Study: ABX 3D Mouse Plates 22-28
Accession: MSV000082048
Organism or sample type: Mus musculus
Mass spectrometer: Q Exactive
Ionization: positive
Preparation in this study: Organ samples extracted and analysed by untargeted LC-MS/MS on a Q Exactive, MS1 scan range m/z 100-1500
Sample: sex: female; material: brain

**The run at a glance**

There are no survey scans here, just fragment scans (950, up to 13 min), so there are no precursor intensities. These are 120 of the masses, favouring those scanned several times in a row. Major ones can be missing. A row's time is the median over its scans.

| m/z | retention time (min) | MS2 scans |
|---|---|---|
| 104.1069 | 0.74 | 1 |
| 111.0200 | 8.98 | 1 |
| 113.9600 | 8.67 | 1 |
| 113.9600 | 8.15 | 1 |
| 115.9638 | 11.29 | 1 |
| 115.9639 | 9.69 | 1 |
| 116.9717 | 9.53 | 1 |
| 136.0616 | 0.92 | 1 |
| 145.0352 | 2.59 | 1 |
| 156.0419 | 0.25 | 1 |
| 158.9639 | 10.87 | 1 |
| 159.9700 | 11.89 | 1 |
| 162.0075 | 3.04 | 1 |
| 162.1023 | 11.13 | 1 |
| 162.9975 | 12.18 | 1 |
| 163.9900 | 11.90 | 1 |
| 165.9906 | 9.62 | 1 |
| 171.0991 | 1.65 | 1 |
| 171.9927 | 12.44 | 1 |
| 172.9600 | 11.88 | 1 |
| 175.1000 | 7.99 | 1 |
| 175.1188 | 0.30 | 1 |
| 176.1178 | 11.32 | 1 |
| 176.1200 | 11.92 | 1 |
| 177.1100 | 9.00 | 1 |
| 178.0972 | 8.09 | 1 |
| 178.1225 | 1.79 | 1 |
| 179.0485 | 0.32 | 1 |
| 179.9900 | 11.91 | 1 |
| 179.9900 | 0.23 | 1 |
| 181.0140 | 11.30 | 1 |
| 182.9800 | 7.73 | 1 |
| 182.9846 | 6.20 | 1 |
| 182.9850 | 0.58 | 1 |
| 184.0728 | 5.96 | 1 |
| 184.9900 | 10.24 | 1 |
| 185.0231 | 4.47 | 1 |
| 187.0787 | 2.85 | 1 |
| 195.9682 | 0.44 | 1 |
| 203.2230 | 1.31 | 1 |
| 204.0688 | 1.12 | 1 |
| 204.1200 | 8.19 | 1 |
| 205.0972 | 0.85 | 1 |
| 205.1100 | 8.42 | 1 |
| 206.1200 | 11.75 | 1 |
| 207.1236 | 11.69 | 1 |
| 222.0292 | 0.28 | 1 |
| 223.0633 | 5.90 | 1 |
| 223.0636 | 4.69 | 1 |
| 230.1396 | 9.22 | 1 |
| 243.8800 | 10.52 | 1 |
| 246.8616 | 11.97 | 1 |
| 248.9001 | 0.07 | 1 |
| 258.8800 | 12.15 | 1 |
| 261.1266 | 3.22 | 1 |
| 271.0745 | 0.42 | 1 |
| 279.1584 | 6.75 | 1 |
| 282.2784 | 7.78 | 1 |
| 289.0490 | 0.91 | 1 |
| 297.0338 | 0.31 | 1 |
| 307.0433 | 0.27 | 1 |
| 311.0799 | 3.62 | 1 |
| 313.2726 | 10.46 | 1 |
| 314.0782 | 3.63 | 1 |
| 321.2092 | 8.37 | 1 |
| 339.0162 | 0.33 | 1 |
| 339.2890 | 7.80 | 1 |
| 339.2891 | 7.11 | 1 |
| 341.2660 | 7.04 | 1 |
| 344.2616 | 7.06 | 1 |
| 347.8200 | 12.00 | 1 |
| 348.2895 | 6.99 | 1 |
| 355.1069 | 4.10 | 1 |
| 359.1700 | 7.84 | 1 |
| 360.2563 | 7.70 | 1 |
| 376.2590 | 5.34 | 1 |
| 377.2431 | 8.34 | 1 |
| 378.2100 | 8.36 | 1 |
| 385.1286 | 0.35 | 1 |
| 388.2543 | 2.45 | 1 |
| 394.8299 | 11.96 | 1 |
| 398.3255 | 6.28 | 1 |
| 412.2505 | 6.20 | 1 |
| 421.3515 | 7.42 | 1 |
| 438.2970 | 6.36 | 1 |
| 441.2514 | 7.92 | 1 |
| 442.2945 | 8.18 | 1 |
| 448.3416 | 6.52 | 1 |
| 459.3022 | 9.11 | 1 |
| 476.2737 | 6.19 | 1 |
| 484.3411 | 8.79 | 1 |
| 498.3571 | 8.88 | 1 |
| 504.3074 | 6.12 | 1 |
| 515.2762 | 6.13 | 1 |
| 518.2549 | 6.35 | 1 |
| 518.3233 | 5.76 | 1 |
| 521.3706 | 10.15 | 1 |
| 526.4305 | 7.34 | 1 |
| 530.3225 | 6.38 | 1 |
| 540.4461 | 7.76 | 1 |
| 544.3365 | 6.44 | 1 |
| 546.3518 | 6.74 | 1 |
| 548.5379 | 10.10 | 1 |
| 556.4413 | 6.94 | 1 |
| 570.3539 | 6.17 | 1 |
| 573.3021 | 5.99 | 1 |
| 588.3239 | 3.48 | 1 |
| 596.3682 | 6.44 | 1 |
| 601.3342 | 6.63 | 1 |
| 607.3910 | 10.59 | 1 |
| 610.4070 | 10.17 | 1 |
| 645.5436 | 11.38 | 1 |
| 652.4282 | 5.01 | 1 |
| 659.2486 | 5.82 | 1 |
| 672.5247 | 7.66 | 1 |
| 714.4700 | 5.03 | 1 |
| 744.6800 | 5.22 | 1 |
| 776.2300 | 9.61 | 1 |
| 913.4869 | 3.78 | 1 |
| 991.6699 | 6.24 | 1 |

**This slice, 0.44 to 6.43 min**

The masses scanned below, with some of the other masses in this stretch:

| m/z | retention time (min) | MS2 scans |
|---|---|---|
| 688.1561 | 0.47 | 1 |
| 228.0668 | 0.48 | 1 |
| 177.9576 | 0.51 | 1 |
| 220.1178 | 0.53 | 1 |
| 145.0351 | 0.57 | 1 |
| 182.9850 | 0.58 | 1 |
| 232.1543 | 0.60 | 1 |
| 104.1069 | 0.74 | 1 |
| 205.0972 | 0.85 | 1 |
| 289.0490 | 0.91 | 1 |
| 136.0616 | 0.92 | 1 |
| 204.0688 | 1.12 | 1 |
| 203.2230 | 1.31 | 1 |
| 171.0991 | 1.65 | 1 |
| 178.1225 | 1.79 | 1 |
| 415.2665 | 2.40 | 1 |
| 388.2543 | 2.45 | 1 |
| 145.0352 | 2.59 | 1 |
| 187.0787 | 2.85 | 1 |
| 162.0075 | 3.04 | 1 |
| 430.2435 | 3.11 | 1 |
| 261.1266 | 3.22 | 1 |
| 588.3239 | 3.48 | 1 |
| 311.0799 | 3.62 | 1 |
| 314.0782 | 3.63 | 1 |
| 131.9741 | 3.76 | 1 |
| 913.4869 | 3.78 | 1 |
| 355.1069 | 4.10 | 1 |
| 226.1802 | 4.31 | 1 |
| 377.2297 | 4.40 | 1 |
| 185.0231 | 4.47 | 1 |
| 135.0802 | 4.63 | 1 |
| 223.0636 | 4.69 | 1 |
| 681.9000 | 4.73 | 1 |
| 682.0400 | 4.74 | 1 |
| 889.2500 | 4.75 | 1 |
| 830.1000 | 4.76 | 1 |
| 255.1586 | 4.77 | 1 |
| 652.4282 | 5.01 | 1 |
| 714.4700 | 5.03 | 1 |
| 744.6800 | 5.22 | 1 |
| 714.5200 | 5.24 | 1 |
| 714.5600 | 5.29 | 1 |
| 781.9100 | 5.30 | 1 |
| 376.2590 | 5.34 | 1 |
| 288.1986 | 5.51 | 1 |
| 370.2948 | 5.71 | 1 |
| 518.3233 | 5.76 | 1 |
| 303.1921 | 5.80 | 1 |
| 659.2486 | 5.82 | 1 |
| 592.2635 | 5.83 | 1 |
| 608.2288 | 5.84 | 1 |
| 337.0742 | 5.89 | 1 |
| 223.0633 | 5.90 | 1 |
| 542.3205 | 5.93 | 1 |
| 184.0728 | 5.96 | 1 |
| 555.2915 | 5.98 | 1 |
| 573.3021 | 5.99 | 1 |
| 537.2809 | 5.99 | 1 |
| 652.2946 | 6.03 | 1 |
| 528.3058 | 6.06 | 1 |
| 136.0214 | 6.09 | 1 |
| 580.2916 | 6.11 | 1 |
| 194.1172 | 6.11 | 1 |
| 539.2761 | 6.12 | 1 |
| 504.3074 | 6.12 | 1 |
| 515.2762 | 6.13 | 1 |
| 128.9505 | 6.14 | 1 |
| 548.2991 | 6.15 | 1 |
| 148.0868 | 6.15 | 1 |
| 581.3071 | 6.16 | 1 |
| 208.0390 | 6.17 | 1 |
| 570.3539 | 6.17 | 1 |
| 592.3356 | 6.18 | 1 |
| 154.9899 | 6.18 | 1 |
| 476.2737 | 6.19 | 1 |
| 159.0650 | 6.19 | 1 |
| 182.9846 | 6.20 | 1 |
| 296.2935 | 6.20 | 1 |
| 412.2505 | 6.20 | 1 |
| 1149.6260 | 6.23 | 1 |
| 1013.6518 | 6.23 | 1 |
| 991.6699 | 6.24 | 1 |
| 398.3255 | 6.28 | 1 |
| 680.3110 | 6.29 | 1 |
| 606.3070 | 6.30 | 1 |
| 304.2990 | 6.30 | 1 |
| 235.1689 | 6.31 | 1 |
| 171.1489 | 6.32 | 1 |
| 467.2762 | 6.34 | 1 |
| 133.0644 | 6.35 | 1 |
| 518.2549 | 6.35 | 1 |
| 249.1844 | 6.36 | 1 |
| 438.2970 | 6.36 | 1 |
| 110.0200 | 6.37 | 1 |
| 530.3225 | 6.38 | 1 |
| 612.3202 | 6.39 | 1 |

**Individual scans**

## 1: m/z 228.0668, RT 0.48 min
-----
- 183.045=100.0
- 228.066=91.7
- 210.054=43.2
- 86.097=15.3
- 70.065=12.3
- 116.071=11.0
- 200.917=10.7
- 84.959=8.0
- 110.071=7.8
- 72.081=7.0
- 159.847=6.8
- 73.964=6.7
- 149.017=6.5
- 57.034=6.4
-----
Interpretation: Tentative composition C8H15NNaO3S+. This ion alone may not settle the call.
Peak formulas, by exact mass: m/z 228.066 C8H15NNaO3S+ precursor; m/z 183.045 C7H12NaO2S+ loss of CH3NO; m/z 116.071 C5H10NO2+; m/z 86.097 C5H12N+; m/z 72.081 C4H10N+; m/z 70.065 C4H8N+; m/z 57.034 C3H5O+

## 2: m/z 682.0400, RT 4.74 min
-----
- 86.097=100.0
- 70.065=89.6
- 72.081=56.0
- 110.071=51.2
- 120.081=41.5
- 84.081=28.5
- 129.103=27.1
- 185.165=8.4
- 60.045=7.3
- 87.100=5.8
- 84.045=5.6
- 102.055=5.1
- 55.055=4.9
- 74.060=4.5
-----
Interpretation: By mass alone: 129.103 C6H13N2O+, 120.081 C8H10N+, 110.071 C5H8N3+, 102.055 C4H8NO2+, 86.097 C5H12N+, 84.081 C5H10N+, 84.045 C4H6NO+, 72.081 C4H10N+, 70.065 C4H8N+, 60.045 C2H6NO+. Possible markers: 120.081 (phenylalanine immonium), 110.071 (histidine immonium), 86.097 (leucine or isoleucine immonium).

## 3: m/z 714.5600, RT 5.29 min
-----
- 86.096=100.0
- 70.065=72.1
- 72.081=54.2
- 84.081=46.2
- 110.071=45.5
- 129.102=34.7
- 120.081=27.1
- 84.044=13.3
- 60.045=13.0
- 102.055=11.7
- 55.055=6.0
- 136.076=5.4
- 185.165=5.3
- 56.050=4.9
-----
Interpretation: By mass alone: 136.076 C8H10NO+, 129.102 C6H13N2O+, 120.081 C8H10N+, 110.071 C5H8N3+, 102.055 C4H8NO2+, 86.096 C5H12N+, 84.081 C5H10N+, 84.044 C4H6NO+, 72.081 C4H10N+, 70.065 C4H8N+, 60.045 C2H6NO+, 55.055 C4H7+. Possible markers: 120.081 (phenylalanine immonium), 110.071 (histidine immonium), 86.096 (leucine or isoleucine immonium).

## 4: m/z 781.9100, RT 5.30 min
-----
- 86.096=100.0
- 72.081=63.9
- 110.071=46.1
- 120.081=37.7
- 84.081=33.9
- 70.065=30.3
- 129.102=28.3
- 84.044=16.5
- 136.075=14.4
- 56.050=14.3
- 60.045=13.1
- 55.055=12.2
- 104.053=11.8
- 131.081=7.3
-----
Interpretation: By mass alone: 131.081 C5H11N2O2+, 129.102 C6H13N2O+, 120.081 C8H10N+, 110.071 C5H8N3+, 86.096 C5H12N+, 84.081 C5H10N+, 84.044 C4H6NO+, 72.081 C4H10N+, 70.065 C4H8N+, 60.045 C2H6NO+, 56.050 C3H6N+, 55.055 C4H7+. Possible markers: 120.081 (phenylalanine immonium), 110.071 (histidine immonium), 86.096 (leucine or isoleucine immonium).

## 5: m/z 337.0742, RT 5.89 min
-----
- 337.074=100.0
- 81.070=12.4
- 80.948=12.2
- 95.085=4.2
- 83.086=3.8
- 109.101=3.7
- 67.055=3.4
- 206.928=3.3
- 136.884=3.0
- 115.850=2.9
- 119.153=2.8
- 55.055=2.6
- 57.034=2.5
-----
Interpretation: By mass alone: 109.101 C8H13+, 95.085 C7H11+, 83.086 C6H11+, 81.070 C6H9+, 67.055 C5H7+, 57.034 C3H5O+, 55.055 C4H7+.

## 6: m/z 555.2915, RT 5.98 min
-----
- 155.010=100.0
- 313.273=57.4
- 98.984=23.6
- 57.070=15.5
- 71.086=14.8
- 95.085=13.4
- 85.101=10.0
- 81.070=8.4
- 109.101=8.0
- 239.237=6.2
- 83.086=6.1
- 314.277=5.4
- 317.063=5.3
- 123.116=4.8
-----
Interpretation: Likely the lipid LPI 16:0 (C25H49O12P, [M+H-H2O]+).
Peak formulas, by exact mass: m/z 317.063 C9H18O10P+; m/z 313.273 C19H37O3+; m/z 239.237 C16H31O+; m/z 155.010 C3H8O5P+; m/z 123.116 C9H15+; m/z 109.101 C8H13+; m/z 98.984 H4O4P+; m/z 95.085 C7H11+; m/z 85.101 C6H13+; m/z 83.086 C6H11+; m/z 81.070 C6H9+; m/z 71.086 C5H11+; m/z 57.070 C4H9+

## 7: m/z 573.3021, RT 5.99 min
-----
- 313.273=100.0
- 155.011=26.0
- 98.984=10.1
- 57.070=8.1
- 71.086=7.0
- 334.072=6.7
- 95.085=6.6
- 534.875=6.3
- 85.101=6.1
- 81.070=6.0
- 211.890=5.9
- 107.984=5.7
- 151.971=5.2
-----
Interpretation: Appears at about the same time as scan 6, and together they fit one molecule, C25H49O12P, as [M+H-H2O]+ there and [M+H]+ here. Likely the lipid LPI 16:0 (C25H49O12P, [M+H]+).
Peak formulas, by exact mass: m/z 313.273 C19H37O3+; m/z 155.011 C3H8O5P+; m/z 98.984 H4O4P+; m/z 95.085 C7H11+; m/z 85.101 C6H13+; m/z 81.070 C6H9+; m/z 71.086 C5H11+; m/z 57.070 C4H9+

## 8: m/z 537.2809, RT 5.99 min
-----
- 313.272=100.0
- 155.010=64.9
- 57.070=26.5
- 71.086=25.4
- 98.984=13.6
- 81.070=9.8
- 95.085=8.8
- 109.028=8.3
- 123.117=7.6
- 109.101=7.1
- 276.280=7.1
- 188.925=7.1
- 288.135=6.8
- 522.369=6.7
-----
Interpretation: Comes out with scan 6, and together they fit one molecule, C25H49O12P, as [M+H-H2O]+ there and [M+H-2H2O]+ here. Tentatively the lipid LPI 16:0 (C25H49O12P, [M+H-2H2O]+). This ion alone may not settle the call.
Peak formulas, by exact mass: m/z 313.272 C19H37O3+; m/z 155.010 C3H8O5P+; m/z 123.117 C9H15+; m/z 109.101 C8H13+; m/z 109.028 C6H5O2+; m/z 98.984 H4O4P+; m/z 95.085 C7H11+; m/z 81.070 C6H9+; m/z 71.086 C5H11+; m/z 57.070 C4H9+

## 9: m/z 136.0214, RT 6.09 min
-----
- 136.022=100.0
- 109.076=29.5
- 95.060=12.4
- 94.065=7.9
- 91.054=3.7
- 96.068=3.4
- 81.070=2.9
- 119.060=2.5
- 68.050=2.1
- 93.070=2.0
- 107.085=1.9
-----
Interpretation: Reads as inorganic or metal-containing ion. This scan alone may not settle the call.

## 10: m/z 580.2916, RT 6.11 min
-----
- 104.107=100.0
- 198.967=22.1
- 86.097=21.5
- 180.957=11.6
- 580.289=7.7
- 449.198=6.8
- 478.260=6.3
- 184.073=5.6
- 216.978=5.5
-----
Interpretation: By mass alone: 104.107 C5H14NO+, 86.097 C5H12N+. Possible markers: 104.107 (choline).

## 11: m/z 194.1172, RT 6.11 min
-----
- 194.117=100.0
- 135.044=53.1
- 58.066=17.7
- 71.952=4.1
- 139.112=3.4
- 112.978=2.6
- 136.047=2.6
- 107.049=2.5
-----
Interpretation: Tentatively (4-carboxyphenyl)methyl-trimethylazanium, C[N+](C)(C)Cc1ccc(C(=O)O)cc1 (C11H16NO2, [M]+).
Peak formulas, by exact mass: m/z 194.117 C11H16NO2+ precursor; m/z 139.112 C9H15O+ loss of C2HNO; m/z 135.044 C8H7O2+ loss of C3H9N; m/z 107.049 C7H7O+ loss of C4H9NO; m/z 58.066 C3H8N+
Chance of each structure for C11H16NO2 [M]+: 0.57 (4-carboxyphenyl)methyl-trimethylazanium, C[N+](C)(C)Cc1ccc(C(=O)O)cc1; 0.06 (3-carboxyphenyl)methyl-trimethylazanium, C[N+](C)(C)Cc1cccc(C(=O)O)c1; 0.37 none of these

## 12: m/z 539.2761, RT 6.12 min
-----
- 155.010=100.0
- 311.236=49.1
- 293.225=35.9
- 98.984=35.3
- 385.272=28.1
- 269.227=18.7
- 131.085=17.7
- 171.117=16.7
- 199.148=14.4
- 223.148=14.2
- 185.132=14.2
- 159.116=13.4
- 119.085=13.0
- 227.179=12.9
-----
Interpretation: Tentative composition C28H44O8P+. This ion alone may not settle the call.
Peak formulas, by exact mass: m/z 311.236 C22H31O+; m/z 293.225 C22H29+; m/z 269.227 C20H29+; m/z 227.179 C17H23+; m/z 223.148 C17H19+; m/z 199.148 C15H19+; m/z 185.132 C14H17+; m/z 171.117 C13H15+; m/z 159.116 C12H15+; m/z 155.010 C3H8O5P+; m/z 131.085 C10H11+; m/z 119.085 C9H11+; m/z 98.984 H4O4P+

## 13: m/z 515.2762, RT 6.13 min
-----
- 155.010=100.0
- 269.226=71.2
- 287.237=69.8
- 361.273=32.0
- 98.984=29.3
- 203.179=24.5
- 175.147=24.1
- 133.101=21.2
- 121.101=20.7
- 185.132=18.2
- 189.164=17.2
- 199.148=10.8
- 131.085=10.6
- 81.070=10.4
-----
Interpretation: Tentative composition C26H44O8P+.
Peak formulas, by exact mass: m/z 361.273 C23H37O3+; m/z 287.237 C20H31O+; m/z 269.226 C20H29+; m/z 203.179 C15H23+; m/z 199.148 C15H19+; m/z 189.164 C14H21+; m/z 185.132 C14H17+; m/z 175.147 C13H19+; m/z 155.010 C3H8O5P+; m/z 133.101 C10H13+; m/z 131.085 C10H11+; m/z 121.101 C9H13+; m/z 98.984 H4O4P+; m/z 81.070 C6H9+

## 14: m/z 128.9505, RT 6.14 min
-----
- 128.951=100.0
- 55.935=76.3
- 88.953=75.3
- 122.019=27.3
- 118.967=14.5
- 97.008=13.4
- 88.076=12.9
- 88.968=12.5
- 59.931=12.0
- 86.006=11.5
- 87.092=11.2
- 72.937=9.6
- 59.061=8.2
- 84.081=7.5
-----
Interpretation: Reads as inorganic or metal-containing ion.

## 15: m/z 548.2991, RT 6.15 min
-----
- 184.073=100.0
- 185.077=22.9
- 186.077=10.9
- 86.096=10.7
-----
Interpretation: Tentatively the lipid LPS 20:3 (C26H46NO9P, [M+H]+).
Peak formulas, by exact mass: m/z 184.073 C5H15NO4P+; m/z 86.096 C5H12N+

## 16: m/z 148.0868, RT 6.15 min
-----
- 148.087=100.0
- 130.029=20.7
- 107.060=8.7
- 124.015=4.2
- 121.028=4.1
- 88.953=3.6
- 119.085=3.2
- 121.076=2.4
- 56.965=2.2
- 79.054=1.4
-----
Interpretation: Tentative composition C8H10N3+. This scan alone may not settle the call.

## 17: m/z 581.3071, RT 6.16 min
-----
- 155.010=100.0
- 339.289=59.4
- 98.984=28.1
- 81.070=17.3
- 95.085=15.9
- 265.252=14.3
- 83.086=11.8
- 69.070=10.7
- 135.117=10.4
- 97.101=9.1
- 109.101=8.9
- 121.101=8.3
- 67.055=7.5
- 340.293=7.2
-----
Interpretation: Tentatively the lipid LPI 18:1 (C27H51O12P, [M+H-H2O]+).
Peak formulas, by exact mass: m/z 339.289 C21H39O3+; m/z 265.252 C18H33O+; m/z 155.010 C3H8O5P+; m/z 135.117 C10H15+; m/z 121.101 C9H13+; m/z 109.101 C8H13+; m/z 98.984 H4O4P+; m/z 97.101 C7H13+; m/z 95.085 C7H11+; m/z 83.086 C6H11+; m/z 81.070 C6H9+; m/z 69.070 C5H9+; m/z 67.055 C5H7+

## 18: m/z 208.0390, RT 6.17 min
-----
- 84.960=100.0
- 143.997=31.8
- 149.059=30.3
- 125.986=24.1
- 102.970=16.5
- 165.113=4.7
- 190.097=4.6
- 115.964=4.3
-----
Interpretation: Reads as inorganic or metal-containing ion.

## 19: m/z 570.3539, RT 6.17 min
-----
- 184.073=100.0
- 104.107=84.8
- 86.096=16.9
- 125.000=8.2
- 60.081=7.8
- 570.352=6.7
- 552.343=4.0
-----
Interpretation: Fragments are those of a lysophosphatidylcholine. Mass fits LPC 22:5, C30H52NO7P, as [M+H]+.
Peak formulas, by exact mass: m/z 570.352 C30H53NO7P+ precursor; m/z 552.343 C30H51NO6P+ loss of H2O; m/z 184.073 C5H15NO4P+; m/z 125.000 C2H6O4P+; m/z 104.107 C5H14NO+; m/z 86.096 C5H12N+; m/z 60.081 C3H10N+

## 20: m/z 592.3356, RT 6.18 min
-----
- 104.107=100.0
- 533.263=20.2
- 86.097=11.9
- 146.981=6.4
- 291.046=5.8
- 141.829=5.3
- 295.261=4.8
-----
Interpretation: Comes out with scan 19, and together they fit one molecule, C30H52NO7P, as [M+H]+ there and [M+Na]+ here. Tentatively the lipid LPC 22:5 (C30H52NO7P, [M+Na]+).
Peak formulas, by exact mass: m/z 533.263 C27H43NaO7P+ loss of C3H9N; m/z 295.261 C17H36NaO2+; m/z 146.981 C2H5NaO4P+; m/z 104.107 C5H14NO+; m/z 86.097 C5H12N+

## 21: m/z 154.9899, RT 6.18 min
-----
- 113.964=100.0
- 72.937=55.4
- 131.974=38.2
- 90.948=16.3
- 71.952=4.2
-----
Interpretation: Reads as inorganic or metal-containing ion.

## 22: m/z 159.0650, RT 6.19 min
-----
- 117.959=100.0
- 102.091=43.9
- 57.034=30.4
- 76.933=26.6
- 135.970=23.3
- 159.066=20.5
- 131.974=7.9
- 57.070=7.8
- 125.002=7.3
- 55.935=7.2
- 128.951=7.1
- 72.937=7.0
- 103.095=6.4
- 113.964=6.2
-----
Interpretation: Tentative composition C7H11O4+. This scan alone may not settle the call.

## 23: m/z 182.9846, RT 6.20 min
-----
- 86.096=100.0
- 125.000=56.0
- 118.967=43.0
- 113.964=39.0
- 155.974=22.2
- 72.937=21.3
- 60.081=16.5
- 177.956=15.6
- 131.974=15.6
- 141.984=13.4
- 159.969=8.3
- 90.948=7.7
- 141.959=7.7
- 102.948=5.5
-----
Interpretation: Reads as inorganic or metal-containing ion.

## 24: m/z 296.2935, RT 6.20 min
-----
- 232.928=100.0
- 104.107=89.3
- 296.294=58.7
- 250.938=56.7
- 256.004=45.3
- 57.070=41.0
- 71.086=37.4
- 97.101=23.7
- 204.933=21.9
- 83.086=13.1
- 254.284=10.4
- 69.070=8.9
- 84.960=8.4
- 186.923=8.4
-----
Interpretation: Reads as inorganic or metal-containing ion. This scan alone may not settle the call.

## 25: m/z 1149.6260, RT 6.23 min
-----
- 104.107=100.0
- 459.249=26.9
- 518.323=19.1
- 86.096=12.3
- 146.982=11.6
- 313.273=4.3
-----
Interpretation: By mass alone: 104.107 C5H14NO+, 86.096 C5H12N+. Possible markers: 104.107 (choline).

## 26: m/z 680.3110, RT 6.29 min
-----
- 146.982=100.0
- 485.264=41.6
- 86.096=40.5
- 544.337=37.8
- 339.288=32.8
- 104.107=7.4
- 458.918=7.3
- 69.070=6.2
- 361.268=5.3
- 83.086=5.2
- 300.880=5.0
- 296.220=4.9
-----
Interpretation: By mass alone: 104.107 C5H14NO+, 86.096 C5H12N+, 83.086 C6H11+, 69.070 C5H9+. Possible markers: 86.096 (leucine or isoleucine immonium).

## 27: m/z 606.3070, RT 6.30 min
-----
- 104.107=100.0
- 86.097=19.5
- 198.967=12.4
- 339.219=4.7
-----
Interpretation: By mass alone: 104.107 C5H14NO+, 86.097 C5H12N+. Possible markers: 104.107 (choline), 86.097 (leucine or isoleucine immonium).

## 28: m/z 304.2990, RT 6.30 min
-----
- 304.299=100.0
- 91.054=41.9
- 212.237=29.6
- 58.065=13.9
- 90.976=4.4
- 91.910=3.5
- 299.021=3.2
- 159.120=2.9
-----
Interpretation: [M]+ of C21H38N; probably Benzododecinium, CCCCCCCCCCCC[N+](C)(C)Cc1ccccc1 or a near isomer. Likely class: Benzene and substituted derivatives.
Peak formulas, by exact mass: m/z 304.299 C21H38N+ precursor; m/z 212.237 C14H30N+ loss of C7H8; m/z 91.054 C7H7+; m/z 58.065 C3H8N+

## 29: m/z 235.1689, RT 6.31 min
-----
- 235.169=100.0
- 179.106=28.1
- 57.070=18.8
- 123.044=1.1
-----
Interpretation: [M+H]+ of C15H22O2, probably 3,5-Ditert-butyl-4-hydroxybenzaldehyde, CC(C)(C)c1cc(C=O)cc(C(C)(C)C)c1O.
Peak formulas, by exact mass: m/z 235.169 C15H23O2+ precursor; m/z 179.106 C11H15O2+ (*c1cc(C=O)cc(C(C)(C)C)c1O); m/z 123.044 C7H7O2+; m/z 57.070 C4H9+ (*C(C)(C)C)
Chance of each structure for C15H22O2 [M+H]+: 0.88 3,5-Ditert-butyl-4-hydroxybenzaldehyde, CC(C)(C)c1cc(C=O)cc(C(C)(C)C)c1O; 0.06 3,5-Di-tert-butylsalicylaldehyde, CC(C)(C)c1cc(C=O)c(O)c(C(C)(C)C)c1; 0.06 none of these

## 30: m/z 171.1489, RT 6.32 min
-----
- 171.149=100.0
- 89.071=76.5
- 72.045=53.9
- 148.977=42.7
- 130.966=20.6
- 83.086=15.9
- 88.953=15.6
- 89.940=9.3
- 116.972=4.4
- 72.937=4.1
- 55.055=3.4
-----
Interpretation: Tentatively 3-Cyclohexyl-1,1-dimethylurea, CN(C)C(=O)NC1CCCCC1 (C9H18N2O, [M+H]+).
Peak formulas, by exact mass: m/z 171.149 C9H19N2O+ precursor; m/z 89.071 C3H9N2O+ loss of C6H10; m/z 83.086 C6H11+ loss of C3H8N2O; m/z 72.045 C3H6NO+ loss of C6H13N; m/z 55.055 C4H7+
Chance of each structure for C9H18N2O [M+H]+: 0.57 3-Cyclohexyl-1,1-dimethylurea, CN(C)C(=O)NC1CCCCC1; 0.43 none of these

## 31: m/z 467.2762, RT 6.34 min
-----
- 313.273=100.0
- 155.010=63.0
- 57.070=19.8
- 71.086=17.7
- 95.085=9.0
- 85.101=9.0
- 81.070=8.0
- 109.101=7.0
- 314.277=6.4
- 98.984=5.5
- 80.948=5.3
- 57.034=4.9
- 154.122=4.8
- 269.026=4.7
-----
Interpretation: Tentative composition C22H44O8P+.
Peak formulas, by exact mass: m/z 313.273 C19H37O3+; m/z 155.010 C3H8O5P+; m/z 109.101 C8H13+; m/z 98.984 H4O4P+; m/z 95.085 C7H11+; m/z 85.101 C6H13+; m/z 81.070 C6H9+; m/z 71.086 C5H11+; m/z 57.070 C4H9+; m/z 57.034 C3H5O+

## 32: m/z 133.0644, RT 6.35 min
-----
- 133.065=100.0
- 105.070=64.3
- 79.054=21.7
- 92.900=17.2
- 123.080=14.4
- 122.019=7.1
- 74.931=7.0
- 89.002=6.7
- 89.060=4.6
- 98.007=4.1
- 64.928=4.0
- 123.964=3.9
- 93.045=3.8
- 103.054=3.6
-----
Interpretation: Ion C9H9O+, likely [M+H-H2O]+ of C9H10O2; structure open. Likely class: Benzene and substituted derivatives. This scan alone may not settle the call.
Peak formulas, by exact mass: m/z 133.065 C9H9O+ precursor; m/z 105.070 C8H9+ loss of CO; m/z 103.054 C8H7+ loss of CH2O; m/z 79.054 C6H7+ loss of C3H2O
Chance of each structure for C9H10O2 [M+H-H2O]+: 0.08 3,4-Dimethylbenzoic acid, Cc1ccc(C(=O)O)cc1C; 0.06 3,5-dimethylbenzoic acid, Cc1cc(C)cc(C(=O)O)c1; 0.06 4-ethylbenzoic-acid, CCc1ccc(C(=O)O)cc1; 0.80 none of these

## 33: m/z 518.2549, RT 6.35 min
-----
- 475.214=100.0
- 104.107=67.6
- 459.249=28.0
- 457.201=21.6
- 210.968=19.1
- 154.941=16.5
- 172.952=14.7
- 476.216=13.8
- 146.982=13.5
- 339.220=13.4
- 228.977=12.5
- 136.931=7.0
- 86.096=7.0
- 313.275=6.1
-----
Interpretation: By mass alone: 104.107 C5H14NO+, 86.096 C5H12N+. Possible markers: 104.107 (choline).

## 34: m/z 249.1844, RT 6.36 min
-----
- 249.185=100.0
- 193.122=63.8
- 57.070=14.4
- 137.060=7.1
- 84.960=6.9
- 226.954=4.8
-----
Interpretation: [M+H]+ of C16H24O2, probably 3',5'-Bis(tert-butyl)-4'-hydroxyacetophenone, CC(=O)c1cc(C(C)(C)C)c(O)c(C(C)(C)C)c1.
Peak formulas, by exact mass: m/z 249.185 C16H25O2+ precursor; m/z 193.122 C12H17O2+ (*c1cc(C(C)=O)cc(C(C)(C)C)c1O); m/z 137.060 C8H9O2+; m/z 57.070 C4H9+ (*C(C)(C)C)
Chance of each structure for C16H24O2 [M+H]+: 0.76 3',5'-Bis(tert-butyl)-4'-hydroxyacetophenone, CC(=O)c1cc(C(C)(C)C)c(O)c(C(C)(C)C)c1; 0.03 1-(3,5-ditert-butyl-2-hydroxyphenyl)ethanone, CC(=O)c1cc(C(C)(C)C)cc(C(C)(C)C)c1O; 0.03 7-tert-butyl-2,2,8-trimethyl-3,4-dihydrochromen-6-ol, Cc1c2c(cc(O)c1C(C)(C)C)CCC(C)(C)O2; 0.18 none of these

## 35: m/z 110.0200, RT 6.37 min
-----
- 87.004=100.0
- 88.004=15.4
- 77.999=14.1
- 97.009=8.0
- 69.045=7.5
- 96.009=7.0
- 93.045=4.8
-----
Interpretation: Reads as inorganic or metal-containing ion. This scan alone may not settle the call.

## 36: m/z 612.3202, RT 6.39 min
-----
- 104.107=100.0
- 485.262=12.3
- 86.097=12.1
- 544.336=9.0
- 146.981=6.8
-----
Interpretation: By mass alone: 104.107 C5H14NO+, 86.097 C5H12N+. Possible markers: 104.107 (choline).

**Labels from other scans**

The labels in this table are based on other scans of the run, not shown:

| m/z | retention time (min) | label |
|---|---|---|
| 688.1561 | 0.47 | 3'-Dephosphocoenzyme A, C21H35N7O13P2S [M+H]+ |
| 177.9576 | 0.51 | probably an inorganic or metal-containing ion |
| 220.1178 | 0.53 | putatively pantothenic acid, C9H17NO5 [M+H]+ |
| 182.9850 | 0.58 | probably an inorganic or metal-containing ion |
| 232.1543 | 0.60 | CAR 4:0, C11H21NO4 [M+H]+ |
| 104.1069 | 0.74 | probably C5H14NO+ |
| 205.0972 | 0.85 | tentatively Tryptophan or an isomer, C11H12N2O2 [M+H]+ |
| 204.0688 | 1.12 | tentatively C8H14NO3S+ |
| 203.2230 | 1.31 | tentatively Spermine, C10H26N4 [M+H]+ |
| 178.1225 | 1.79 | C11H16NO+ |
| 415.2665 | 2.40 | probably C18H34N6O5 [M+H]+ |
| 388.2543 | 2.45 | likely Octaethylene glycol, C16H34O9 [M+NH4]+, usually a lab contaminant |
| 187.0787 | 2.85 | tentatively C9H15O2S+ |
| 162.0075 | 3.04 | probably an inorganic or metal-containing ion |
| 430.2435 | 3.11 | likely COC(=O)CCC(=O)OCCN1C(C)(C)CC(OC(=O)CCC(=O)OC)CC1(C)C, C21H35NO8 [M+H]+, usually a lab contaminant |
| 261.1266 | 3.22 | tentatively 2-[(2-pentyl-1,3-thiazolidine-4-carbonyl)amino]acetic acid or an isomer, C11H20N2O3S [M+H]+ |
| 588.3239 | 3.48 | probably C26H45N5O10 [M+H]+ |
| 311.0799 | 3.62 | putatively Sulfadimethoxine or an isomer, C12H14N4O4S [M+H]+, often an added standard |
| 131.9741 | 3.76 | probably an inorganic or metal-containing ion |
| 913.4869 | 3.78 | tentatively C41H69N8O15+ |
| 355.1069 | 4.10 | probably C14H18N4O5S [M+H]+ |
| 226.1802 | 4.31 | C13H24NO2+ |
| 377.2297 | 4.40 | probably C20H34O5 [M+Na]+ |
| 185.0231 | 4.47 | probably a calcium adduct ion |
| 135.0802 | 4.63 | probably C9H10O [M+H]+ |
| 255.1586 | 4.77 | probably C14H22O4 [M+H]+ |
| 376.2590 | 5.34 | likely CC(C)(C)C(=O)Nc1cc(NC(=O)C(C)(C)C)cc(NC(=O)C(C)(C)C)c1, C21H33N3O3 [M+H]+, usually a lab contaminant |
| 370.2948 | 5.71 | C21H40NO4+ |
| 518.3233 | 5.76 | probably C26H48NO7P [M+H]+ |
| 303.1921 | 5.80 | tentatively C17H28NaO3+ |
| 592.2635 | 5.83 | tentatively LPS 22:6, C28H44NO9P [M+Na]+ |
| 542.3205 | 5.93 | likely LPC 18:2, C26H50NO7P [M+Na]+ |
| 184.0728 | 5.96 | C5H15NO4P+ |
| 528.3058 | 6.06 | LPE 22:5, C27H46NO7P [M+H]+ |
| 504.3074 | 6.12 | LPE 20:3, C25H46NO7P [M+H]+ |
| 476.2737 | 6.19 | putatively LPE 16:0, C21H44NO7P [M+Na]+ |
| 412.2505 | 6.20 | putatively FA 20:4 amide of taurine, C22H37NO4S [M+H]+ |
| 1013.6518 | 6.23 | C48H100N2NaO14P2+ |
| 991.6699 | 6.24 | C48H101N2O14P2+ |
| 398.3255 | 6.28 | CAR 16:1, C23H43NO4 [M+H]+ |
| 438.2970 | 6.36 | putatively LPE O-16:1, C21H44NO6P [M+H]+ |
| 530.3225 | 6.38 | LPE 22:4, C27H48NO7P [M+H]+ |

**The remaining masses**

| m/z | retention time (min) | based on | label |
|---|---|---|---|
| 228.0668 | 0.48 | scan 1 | tentatively C8H15NNaO3S+ |
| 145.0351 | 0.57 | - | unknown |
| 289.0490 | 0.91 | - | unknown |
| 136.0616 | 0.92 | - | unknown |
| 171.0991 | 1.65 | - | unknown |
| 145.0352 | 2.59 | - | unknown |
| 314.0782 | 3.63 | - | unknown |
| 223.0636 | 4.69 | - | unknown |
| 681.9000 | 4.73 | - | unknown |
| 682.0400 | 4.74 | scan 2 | unknown |
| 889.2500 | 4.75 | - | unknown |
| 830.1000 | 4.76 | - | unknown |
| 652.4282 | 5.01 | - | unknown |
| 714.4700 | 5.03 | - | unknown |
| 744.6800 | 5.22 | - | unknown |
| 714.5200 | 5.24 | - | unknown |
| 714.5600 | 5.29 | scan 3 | unknown |
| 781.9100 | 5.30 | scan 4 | unknown |
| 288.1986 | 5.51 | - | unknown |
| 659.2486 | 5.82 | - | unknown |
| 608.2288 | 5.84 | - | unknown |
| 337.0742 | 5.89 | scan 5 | unknown |
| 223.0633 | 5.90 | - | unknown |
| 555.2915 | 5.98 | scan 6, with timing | probably [M+H-H2O]+ of the molecule that gives 573.3021 (likely LPI 16:0) |
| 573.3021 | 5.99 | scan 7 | likely LPI 16:0, C25H49O12P [M+H]+ |
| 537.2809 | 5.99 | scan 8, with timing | probably [M+H-2H2O]+ of the molecule that gives 573.3021 (likely LPI 16:0) |
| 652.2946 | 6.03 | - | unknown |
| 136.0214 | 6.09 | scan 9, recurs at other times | probably an inorganic or metal-containing ion (perhaps background, or a peak's tail) |
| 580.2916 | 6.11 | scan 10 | unknown |
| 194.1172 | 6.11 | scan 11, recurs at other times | tentatively (4-carboxyphenyl)methyl-trimethylazanium, C11H16NO2 [M]+, usually a lab contaminant (perhaps background, or a peak's tail) |
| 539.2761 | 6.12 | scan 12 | tentatively C28H44O8P+ |
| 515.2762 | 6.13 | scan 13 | tentatively C26H44O8P+ |
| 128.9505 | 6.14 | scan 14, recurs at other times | probably an inorganic or metal-containing ion (perhaps background, or a peak's tail) |
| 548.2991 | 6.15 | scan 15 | tentatively LPS 20:3, C26H46NO9P [M+H]+ |
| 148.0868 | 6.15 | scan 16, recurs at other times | tentatively C8H10N3+ (perhaps background, or a peak's tail) |
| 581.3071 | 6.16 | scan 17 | tentatively LPI 18:1, C27H51O12P [M+H-H2O]+ |
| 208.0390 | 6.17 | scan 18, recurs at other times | probably an inorganic or metal-containing ion (perhaps background, or a peak's tail) |
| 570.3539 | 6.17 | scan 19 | LPC 22:5, C30H52NO7P [M+H]+ |
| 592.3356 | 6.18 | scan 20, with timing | probably [M+Na]+ of the molecule that gives 570.3539 (LPC 22:5) |
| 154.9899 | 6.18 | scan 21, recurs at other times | probably an inorganic or metal-containing ion (perhaps background, or a peak's tail) |
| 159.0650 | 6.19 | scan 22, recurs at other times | tentatively C7H11O4+ (perhaps background, or a peak's tail) |
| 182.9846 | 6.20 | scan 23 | probably an inorganic or metal-containing ion |
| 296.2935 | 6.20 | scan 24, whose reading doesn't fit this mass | unknown |
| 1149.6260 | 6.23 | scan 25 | unknown |
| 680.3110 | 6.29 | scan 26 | unknown |
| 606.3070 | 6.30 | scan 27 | unknown |
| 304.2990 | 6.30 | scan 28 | likely Benzododecinium or an isomer, C21H38N [M]+, usually a lab contaminant |
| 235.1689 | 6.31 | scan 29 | likely 3,5-Ditert-butyl-4-hydroxybenzaldehyde, C15H22O2 [M+H]+, usually a lab contaminant |
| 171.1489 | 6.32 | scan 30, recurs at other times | tentatively 3-Cyclohexyl-1,1-dimethylurea, C9H18N2O [M+H]+ (perhaps background, or a peak's tail) |
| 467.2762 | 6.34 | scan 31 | tentatively C22H44O8P+ |
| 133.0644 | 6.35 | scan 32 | probably C9H10O2 [M+H-H2O]+ |
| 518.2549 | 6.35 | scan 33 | unknown |
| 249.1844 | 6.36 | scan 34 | likely 3',5'-Bis(tert-butyl)-4'-hydroxyacetophenone, C16H24O2 [M+H]+, usually a lab contaminant |
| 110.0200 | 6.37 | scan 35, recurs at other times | probably an inorganic or metal-containing ion (perhaps background, or a peak's tail) |
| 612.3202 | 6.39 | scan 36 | unknown |

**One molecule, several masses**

- At 5.99 min, 3 masses probably come from one molecule, likely LPI 16:0 (C25H49O12P): 573.3021 [M+H]+, 555.2915 [M+H-H2O]+ and 537.2809 [M+H-2H2O]+.
- At 6.17 min, 2 masses probably come from one molecule, LPC 22:5 (C30H52NO7P): 570.3539 [M+H]+ and 592.3356 [M+Na]+.